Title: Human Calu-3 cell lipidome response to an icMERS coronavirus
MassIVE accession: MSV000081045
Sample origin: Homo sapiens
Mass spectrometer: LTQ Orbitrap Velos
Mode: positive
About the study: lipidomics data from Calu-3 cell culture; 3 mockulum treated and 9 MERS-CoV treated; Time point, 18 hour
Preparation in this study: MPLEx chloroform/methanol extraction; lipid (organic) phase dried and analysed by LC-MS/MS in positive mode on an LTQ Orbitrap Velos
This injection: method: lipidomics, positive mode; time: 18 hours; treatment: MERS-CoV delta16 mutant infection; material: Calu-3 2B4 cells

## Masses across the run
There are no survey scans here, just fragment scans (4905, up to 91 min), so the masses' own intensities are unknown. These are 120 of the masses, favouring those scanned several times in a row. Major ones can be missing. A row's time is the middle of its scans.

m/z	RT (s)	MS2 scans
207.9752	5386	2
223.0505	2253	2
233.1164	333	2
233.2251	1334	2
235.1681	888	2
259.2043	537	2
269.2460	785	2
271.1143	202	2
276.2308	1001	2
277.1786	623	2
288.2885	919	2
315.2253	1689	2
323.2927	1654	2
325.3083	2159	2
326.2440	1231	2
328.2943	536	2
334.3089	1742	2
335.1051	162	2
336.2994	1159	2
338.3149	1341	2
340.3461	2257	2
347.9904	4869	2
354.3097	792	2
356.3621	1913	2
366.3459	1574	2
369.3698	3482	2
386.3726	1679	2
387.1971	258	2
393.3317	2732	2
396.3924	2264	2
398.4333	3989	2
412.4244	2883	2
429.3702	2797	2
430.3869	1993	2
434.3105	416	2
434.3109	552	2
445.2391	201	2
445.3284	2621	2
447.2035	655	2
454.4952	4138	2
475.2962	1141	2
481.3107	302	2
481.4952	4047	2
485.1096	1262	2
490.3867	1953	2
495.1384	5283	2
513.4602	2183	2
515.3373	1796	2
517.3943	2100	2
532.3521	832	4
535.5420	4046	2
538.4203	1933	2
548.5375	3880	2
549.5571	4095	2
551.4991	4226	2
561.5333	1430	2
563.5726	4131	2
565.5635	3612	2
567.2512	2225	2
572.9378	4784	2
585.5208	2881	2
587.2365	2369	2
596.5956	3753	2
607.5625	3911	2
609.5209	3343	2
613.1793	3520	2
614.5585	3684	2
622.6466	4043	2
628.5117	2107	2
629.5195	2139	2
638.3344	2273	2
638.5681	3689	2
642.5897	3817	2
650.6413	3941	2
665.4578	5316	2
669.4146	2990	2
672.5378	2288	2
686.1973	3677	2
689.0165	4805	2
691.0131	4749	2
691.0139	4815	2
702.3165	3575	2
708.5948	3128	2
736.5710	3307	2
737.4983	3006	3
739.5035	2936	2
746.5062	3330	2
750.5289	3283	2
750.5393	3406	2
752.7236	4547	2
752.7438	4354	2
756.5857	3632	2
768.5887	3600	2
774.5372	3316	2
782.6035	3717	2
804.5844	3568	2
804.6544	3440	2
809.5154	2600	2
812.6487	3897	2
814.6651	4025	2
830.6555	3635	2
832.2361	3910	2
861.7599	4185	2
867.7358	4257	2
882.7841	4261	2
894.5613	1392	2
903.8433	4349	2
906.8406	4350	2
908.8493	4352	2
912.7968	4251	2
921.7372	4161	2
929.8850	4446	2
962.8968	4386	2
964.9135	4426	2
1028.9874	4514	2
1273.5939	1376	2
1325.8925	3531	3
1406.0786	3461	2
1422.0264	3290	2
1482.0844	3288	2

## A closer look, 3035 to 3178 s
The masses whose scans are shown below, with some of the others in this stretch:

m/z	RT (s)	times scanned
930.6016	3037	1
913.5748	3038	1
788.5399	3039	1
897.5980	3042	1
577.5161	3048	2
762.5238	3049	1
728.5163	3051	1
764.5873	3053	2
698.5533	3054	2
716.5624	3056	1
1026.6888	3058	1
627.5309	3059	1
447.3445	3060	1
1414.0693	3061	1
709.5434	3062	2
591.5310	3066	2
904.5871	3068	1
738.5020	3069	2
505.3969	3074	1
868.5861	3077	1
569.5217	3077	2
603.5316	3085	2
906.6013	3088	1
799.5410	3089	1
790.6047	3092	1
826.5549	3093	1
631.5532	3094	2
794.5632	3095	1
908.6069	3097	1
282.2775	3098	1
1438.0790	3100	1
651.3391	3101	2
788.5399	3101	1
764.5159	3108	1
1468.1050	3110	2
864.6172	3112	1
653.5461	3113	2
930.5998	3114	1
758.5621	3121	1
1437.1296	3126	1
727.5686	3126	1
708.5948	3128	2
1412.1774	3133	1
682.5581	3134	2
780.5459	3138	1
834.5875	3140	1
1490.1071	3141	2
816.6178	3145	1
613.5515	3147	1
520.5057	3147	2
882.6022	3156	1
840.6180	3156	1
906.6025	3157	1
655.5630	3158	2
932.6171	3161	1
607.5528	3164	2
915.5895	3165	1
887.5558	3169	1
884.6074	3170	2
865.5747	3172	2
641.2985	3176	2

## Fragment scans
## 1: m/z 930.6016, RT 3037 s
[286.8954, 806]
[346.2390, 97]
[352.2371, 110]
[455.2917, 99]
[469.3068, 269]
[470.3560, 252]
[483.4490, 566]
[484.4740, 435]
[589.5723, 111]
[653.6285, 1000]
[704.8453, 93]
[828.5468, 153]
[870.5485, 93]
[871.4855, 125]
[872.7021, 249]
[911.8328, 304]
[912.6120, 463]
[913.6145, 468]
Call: Best ion formula, uncertain: C49H89NO13P+.

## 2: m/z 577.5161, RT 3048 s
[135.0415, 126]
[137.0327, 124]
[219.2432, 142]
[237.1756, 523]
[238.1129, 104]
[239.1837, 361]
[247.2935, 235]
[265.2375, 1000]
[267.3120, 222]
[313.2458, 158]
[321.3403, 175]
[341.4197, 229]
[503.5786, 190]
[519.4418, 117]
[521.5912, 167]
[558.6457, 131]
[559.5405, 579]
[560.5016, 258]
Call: The ion is C37H69O4+. This scan alone may not settle the call.

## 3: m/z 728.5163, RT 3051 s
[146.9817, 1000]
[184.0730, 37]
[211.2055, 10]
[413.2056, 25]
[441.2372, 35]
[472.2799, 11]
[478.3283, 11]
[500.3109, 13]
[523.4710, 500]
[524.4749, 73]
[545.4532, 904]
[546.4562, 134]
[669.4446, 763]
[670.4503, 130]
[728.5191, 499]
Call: Ion C38H76NNaO8P+, likely [M+Na]+ of C38H76NO8P; structure open.
Peaks:
- 728.5191 = C38H76NNaO8P+ (precursor)
- 669.4446 = C35H67NaO8P+ (loss of C3H9N)
- 146.9817 = C2H5NaO4P+

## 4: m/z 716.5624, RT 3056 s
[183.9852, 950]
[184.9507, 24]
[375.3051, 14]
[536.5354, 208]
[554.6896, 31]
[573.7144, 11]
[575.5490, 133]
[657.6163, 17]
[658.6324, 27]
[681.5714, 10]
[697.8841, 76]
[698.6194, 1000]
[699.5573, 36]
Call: Best ion formula, uncertain: C40H78NO9+. This scan alone may not settle the call.

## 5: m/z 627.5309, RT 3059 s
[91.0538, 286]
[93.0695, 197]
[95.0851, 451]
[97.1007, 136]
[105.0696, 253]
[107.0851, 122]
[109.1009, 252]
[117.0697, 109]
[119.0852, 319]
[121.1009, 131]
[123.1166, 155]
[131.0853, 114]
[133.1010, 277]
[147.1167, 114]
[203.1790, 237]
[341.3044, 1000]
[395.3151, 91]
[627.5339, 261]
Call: Best ion formula, uncertain: C41H71O4+.
Peaks:
- 627.5339 = C41H71O4+ (precursor)
- 395.3151 = C24H43O4+
- 341.3044 = C21H41O3+
- 203.1790 = C15H23+
- 147.1167 = C11H15+
- 133.1010 = C10H13+
- 131.0853 = C10H11+
- 123.1166 = C9H15+
- 121.1009 = C9H13+
- 119.0852 = C9H11+
- 117.0697 = C9H9+
- 109.1009 = C8H13+
- 107.0851 = C8H11+
- 105.0696 = C8H9+
- 97.1007 = C7H13+
- 95.0851 = C7H11+
- 93.0695 = C7H9+
- 91.0538 = C7H7+

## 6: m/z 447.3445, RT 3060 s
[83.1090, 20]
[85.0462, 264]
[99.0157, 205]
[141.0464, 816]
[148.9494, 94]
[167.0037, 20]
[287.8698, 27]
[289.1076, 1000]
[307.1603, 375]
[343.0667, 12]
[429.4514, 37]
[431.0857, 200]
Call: Best ion formula, uncertain: C28H47O4+. This scan alone may not settle the call. Some main peaks are unassigned, so the spectrum may be mixed.

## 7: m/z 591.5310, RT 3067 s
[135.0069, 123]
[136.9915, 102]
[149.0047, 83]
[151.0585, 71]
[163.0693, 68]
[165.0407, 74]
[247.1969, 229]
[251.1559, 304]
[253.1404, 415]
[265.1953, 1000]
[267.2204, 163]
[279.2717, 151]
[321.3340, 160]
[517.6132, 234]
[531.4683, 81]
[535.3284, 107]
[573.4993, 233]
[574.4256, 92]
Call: The ion is C38H71O4+. This scan alone may not settle the call.

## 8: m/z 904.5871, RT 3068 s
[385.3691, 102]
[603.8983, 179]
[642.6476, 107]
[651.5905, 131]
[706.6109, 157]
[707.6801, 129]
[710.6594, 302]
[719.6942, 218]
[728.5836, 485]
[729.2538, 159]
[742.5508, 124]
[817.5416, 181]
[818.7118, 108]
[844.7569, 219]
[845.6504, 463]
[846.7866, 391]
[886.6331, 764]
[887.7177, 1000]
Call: Best ion formula, uncertain: C47H87NO13P+. Some main peaks are unassigned, so the spectrum may be mixed.

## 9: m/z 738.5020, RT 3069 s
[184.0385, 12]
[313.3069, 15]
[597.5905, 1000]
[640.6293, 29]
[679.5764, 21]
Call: The ion is C41H73NO8P+. This scan alone may not settle the call. Some main peaks are unassigned, so the spectrum may be mixed.

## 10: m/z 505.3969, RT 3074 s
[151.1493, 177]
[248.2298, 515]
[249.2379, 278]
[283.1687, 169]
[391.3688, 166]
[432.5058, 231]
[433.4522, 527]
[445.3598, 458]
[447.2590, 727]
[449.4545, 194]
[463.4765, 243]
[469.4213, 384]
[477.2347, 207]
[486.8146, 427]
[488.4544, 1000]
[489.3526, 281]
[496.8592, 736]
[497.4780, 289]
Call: The ion is C30H53N2O4+. This scan alone may not settle the call.

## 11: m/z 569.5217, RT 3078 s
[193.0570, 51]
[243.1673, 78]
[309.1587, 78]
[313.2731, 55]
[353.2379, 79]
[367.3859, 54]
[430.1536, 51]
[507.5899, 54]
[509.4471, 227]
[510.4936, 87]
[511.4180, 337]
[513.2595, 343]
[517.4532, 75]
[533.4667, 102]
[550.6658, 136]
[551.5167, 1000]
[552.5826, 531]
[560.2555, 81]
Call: Best ion formula, uncertain: C34H69N2O4+.

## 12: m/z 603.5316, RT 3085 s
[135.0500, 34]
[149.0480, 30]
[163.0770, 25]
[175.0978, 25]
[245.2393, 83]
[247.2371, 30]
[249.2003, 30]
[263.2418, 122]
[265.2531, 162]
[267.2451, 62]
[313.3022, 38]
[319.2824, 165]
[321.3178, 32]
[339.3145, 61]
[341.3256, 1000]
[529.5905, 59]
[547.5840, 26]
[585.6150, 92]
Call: Best ion formula, uncertain: C39H71O4+. Some main peaks are unassigned, so the spectrum may be mixed.

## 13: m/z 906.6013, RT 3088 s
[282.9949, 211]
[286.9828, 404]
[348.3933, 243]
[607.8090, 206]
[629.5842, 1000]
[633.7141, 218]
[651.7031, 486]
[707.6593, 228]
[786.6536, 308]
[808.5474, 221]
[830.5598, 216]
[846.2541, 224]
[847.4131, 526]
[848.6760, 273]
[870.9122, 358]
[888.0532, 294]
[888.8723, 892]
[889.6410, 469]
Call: Best ion formula, uncertain: C47H89NO13P+. Some main peaks are unassigned, so the spectrum may be mixed.

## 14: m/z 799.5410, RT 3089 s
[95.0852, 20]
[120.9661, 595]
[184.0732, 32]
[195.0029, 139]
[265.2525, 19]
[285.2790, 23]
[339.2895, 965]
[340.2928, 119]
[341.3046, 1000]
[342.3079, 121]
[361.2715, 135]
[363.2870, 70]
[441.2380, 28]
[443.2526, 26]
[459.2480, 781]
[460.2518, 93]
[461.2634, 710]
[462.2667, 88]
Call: Best ion formula, uncertain: C42H81NaO10P+.
Peaks:
- 363.2870 = C21H40NaO3+
- 341.3046 = C21H41O3+
- 339.2895 = C21H39O3+
- 195.0029 = C3H9NaO6P+

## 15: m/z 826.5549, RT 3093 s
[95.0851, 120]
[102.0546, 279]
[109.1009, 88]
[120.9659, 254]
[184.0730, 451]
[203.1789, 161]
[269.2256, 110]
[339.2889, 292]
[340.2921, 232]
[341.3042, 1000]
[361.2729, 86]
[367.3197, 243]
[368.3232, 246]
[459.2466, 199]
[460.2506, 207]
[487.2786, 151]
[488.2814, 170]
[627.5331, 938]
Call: Ion C45H81NO10P+, likely [M+H]+ of C45H80NO10P; structure open.
Peaks:
- 627.5331 = C41H71O4+
- 367.3197 = C23H43O3+
- 361.2729 = C23H37O3+
- 341.3042 = C21H41O3+
- 339.2889 = C21H39O3+
- 269.2256 = C20H29+
- 203.1789 = C15H23+
- 184.0730 = C5H15NO4P+
- 109.1009 = C8H13+
- 102.0546 = C4H8NO2+
- 95.0851 = C7H11+
Chance of each structure for C45H80NO10P [M+H]+:
- CCCCCC=CCC=CCC=CCC=CCCCC(=O)OC(COC(=O)CCCCCCCCCCCCCCCCC)COP(=O)(O)OCCNCC(=O)O, p=0.14
- none of these, p=0.86

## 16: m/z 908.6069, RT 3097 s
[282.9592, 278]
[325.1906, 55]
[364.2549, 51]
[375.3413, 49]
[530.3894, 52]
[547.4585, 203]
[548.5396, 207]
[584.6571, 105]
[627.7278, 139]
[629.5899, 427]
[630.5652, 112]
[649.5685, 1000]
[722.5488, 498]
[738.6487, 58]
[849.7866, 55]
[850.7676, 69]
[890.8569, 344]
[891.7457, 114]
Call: Best ion formula, uncertain: C47H89NO13P+. What was isolated is the M+2 isotope of that ion.

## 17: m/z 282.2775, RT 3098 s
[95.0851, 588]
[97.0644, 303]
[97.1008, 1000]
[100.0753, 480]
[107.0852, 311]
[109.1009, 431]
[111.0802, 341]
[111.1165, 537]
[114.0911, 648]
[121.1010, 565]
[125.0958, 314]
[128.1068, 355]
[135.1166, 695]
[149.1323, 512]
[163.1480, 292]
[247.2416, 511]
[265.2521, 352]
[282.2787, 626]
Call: Tentatively the lipid FA 18:1 amide (C18H35NO, [M+H]+).
Peaks:
- 282.2787 = C18H36NO+ (precursor)
- 265.2521 = C18H33O+ (loss of NH3)
- 247.2416 = C18H31+ (loss of H2O + NH3)
- 149.1323 = C11H17+
- 135.1166 = C10H15+
- 128.1068 = C7H14NO+
- 125.0958 = C8H13O+
- 121.1010 = C9H13+
- 114.0911 = C6H12NO+
- 111.1165 = C8H15+
- 111.0802 = C7H11O+
- 109.1009 = C8H13+
- 107.0852 = C8H11+
- 100.0753 = C5H10NO+
- 97.1008 = C7H13+
- 97.0644 = C6H9O+
- 95.0851 = C7H11+

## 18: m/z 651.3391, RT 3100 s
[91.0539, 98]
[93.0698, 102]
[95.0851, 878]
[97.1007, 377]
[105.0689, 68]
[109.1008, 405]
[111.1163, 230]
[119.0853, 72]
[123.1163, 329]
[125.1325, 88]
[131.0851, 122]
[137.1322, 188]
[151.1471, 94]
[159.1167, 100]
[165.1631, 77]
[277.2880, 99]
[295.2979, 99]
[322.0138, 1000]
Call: By mass alone: 165.1631 C12H21+, 159.1167 C12H15+, 137.1322 C10H17+, 131.0851 C10H11+, 125.1325 C9H17+, 123.1163 C9H15+, 119.0853 C9H11+, 111.1163 C8H15+, 109.1008 C8H13+, 97.1007 C7H13+, 95.0851 C7H11+, 93.0698 C7H9+, 91.0539 C7H7+. Tentative formulas, best first: C40H47N2O6+ 0.12.

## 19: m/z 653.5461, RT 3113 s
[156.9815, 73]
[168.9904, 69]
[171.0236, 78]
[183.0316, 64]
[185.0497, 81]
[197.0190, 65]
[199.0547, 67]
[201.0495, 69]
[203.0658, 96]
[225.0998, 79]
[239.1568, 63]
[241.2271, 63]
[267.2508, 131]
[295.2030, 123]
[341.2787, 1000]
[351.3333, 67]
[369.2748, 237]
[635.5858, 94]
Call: The ion is C43H73O4+. This scan alone may not settle the call. Some main peaks are unassigned, so the spectrum may be mixed.

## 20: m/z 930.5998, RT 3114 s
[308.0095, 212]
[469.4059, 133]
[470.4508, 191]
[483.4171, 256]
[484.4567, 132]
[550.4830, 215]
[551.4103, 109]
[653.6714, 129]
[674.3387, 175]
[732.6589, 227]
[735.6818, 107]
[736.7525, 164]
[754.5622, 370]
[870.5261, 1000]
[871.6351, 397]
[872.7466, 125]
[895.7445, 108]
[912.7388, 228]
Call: Best ion formula, uncertain: C49H89NO13P+. This scan alone may not settle the call.
Peaks:
- 870.5261 = C46H79O13P+•
- 754.5622 = C46H76NO7+
- 732.6589 = C47H88O5+•
- 674.3387 = C33H55O12P+•
- 551.4103 = C32H58NO4P+•
- 550.4830 = C34H64NO4+
- 483.4171 = C33H55O2+

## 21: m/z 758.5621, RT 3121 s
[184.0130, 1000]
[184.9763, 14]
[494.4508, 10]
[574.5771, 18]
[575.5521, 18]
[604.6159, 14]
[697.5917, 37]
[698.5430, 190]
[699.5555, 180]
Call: Best ion formula, uncertain: C42H81NO8P+. This scan alone may not settle the call.

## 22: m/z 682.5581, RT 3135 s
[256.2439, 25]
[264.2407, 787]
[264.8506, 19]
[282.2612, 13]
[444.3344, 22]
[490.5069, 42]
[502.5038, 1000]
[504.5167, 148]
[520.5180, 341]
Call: Likely inorganic or metal-containing ion. This scan alone may not settle the call.

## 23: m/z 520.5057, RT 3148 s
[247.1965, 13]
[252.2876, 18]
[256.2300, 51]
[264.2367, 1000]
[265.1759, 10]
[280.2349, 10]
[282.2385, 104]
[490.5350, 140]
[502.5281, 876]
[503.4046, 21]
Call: The ion is C34H66NO2+. This scan alone may not settle the call. Some main peaks are unassigned, so the spectrum may be mixed.

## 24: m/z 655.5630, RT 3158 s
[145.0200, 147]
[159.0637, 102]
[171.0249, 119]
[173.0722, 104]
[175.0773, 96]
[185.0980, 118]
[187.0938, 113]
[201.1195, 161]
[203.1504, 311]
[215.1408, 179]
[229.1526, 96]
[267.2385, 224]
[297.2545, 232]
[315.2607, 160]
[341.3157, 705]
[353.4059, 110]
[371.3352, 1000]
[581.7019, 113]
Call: The ion is C43H75O4+. This scan alone may not settle the call. Some main peaks are unassigned, so the spectrum may be mixed.

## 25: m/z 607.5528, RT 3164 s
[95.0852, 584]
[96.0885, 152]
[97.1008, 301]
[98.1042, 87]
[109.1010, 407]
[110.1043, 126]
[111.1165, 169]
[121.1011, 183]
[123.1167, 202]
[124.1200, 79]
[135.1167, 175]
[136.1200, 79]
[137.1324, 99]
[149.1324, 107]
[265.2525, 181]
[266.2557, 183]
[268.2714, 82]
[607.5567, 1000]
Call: By mass alone: 149.1324 C11H17+, 137.1324 C10H17+, 135.1167 C10H15+, 123.1167 C9H15+, 121.1011 C9H13+, 111.1165 C8H15+, 109.1010 C8H13+, 97.1008 C7H13+, 95.0852 C7H11+. Tentative formulas, best first: C41H71N2O+ 0.34.

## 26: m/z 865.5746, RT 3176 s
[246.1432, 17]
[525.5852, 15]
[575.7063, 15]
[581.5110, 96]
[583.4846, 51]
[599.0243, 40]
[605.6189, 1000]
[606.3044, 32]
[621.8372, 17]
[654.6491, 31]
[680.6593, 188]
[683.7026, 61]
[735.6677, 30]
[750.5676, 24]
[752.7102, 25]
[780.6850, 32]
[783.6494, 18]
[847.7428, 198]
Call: Best ion formula, uncertain: C45H86O13P+. This ion alone may not settle the call.

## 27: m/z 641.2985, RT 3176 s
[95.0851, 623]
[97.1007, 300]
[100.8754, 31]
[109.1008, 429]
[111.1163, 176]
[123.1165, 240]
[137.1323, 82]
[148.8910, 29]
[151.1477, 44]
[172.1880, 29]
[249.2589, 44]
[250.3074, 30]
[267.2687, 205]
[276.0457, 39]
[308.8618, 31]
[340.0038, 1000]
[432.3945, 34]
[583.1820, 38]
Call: By mass alone: 137.1323 C10H17+, 123.1165 C9H15+, 111.1163 C8H15+, 109.1008 C8H13+, 97.1007 C7H13+, 95.0851 C7H11+.

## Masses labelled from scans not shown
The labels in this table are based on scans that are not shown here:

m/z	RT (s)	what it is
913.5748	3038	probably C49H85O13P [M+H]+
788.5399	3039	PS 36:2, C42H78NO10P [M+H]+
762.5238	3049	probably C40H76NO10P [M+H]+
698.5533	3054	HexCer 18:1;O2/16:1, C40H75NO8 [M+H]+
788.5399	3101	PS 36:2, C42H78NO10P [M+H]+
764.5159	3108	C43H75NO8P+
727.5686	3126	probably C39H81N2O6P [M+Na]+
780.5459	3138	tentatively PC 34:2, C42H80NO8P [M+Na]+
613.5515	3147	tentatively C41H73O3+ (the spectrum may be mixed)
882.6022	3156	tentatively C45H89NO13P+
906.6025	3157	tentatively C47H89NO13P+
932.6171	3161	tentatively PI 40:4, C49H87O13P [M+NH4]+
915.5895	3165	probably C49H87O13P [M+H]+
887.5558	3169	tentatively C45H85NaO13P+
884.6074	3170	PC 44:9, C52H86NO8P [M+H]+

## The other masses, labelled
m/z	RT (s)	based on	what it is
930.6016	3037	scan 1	tentatively C49H89NO13P+
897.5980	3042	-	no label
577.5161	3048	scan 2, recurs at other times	probably C37H69O4+ (perhaps background, or a peak's tail)
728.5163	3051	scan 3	probably C38H76NO8P [M+Na]+
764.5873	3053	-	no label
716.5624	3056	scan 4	tentatively C40H78NO9+
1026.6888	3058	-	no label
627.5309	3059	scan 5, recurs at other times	tentatively C41H71O4+ (perhaps background, or a peak's tail)
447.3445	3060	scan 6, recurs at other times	tentatively C28H47O4+ (the spectrum may be mixed) (perhaps background, or a peak's tail)
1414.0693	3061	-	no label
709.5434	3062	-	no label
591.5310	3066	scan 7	probably C38H71O4+
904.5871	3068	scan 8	tentatively C47H87NO13P+ (the spectrum may be mixed)
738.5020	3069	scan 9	probably C41H73NO8P+ (the spectrum may be mixed)
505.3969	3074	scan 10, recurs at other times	probably C30H53N2O4+ (perhaps background, or a peak's tail)
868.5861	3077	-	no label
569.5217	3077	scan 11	tentatively C34H69N2O4+
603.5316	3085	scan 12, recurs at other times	tentatively C39H71O4+ (the spectrum may be mixed) (perhaps background, or a peak's tail)
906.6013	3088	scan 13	tentatively C47H89NO13P+ (the spectrum may be mixed)
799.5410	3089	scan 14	tentatively C42H81NaO10P+
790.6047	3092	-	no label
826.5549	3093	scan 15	probably C45H80NO10P [M+H]+
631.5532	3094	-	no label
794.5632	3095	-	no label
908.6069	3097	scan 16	perhaps an isotope peak of C47H89NO13P+
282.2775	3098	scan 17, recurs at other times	tentatively FA 18:1 amide, C18H35NO [M+H]+, usually a lab contaminant (perhaps background, or a peak's tail)
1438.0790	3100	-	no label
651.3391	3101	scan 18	no label
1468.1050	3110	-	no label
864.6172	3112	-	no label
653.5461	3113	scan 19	probably C43H73O4+ (the spectrum may be mixed)
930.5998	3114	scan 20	tentatively C49H89NO13P+
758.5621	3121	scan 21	tentatively C42H81NO8P+
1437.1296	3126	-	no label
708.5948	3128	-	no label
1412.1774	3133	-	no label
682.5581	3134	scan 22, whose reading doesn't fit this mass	no label
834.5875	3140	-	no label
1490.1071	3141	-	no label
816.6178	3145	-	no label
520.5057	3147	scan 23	probably C34H66NO2+ (the spectrum may be mixed)
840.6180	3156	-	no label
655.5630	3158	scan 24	probably C43H75O4+ (the spectrum may be mixed)
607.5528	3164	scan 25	no label
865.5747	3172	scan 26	tentatively C45H86O13P+
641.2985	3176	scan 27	no label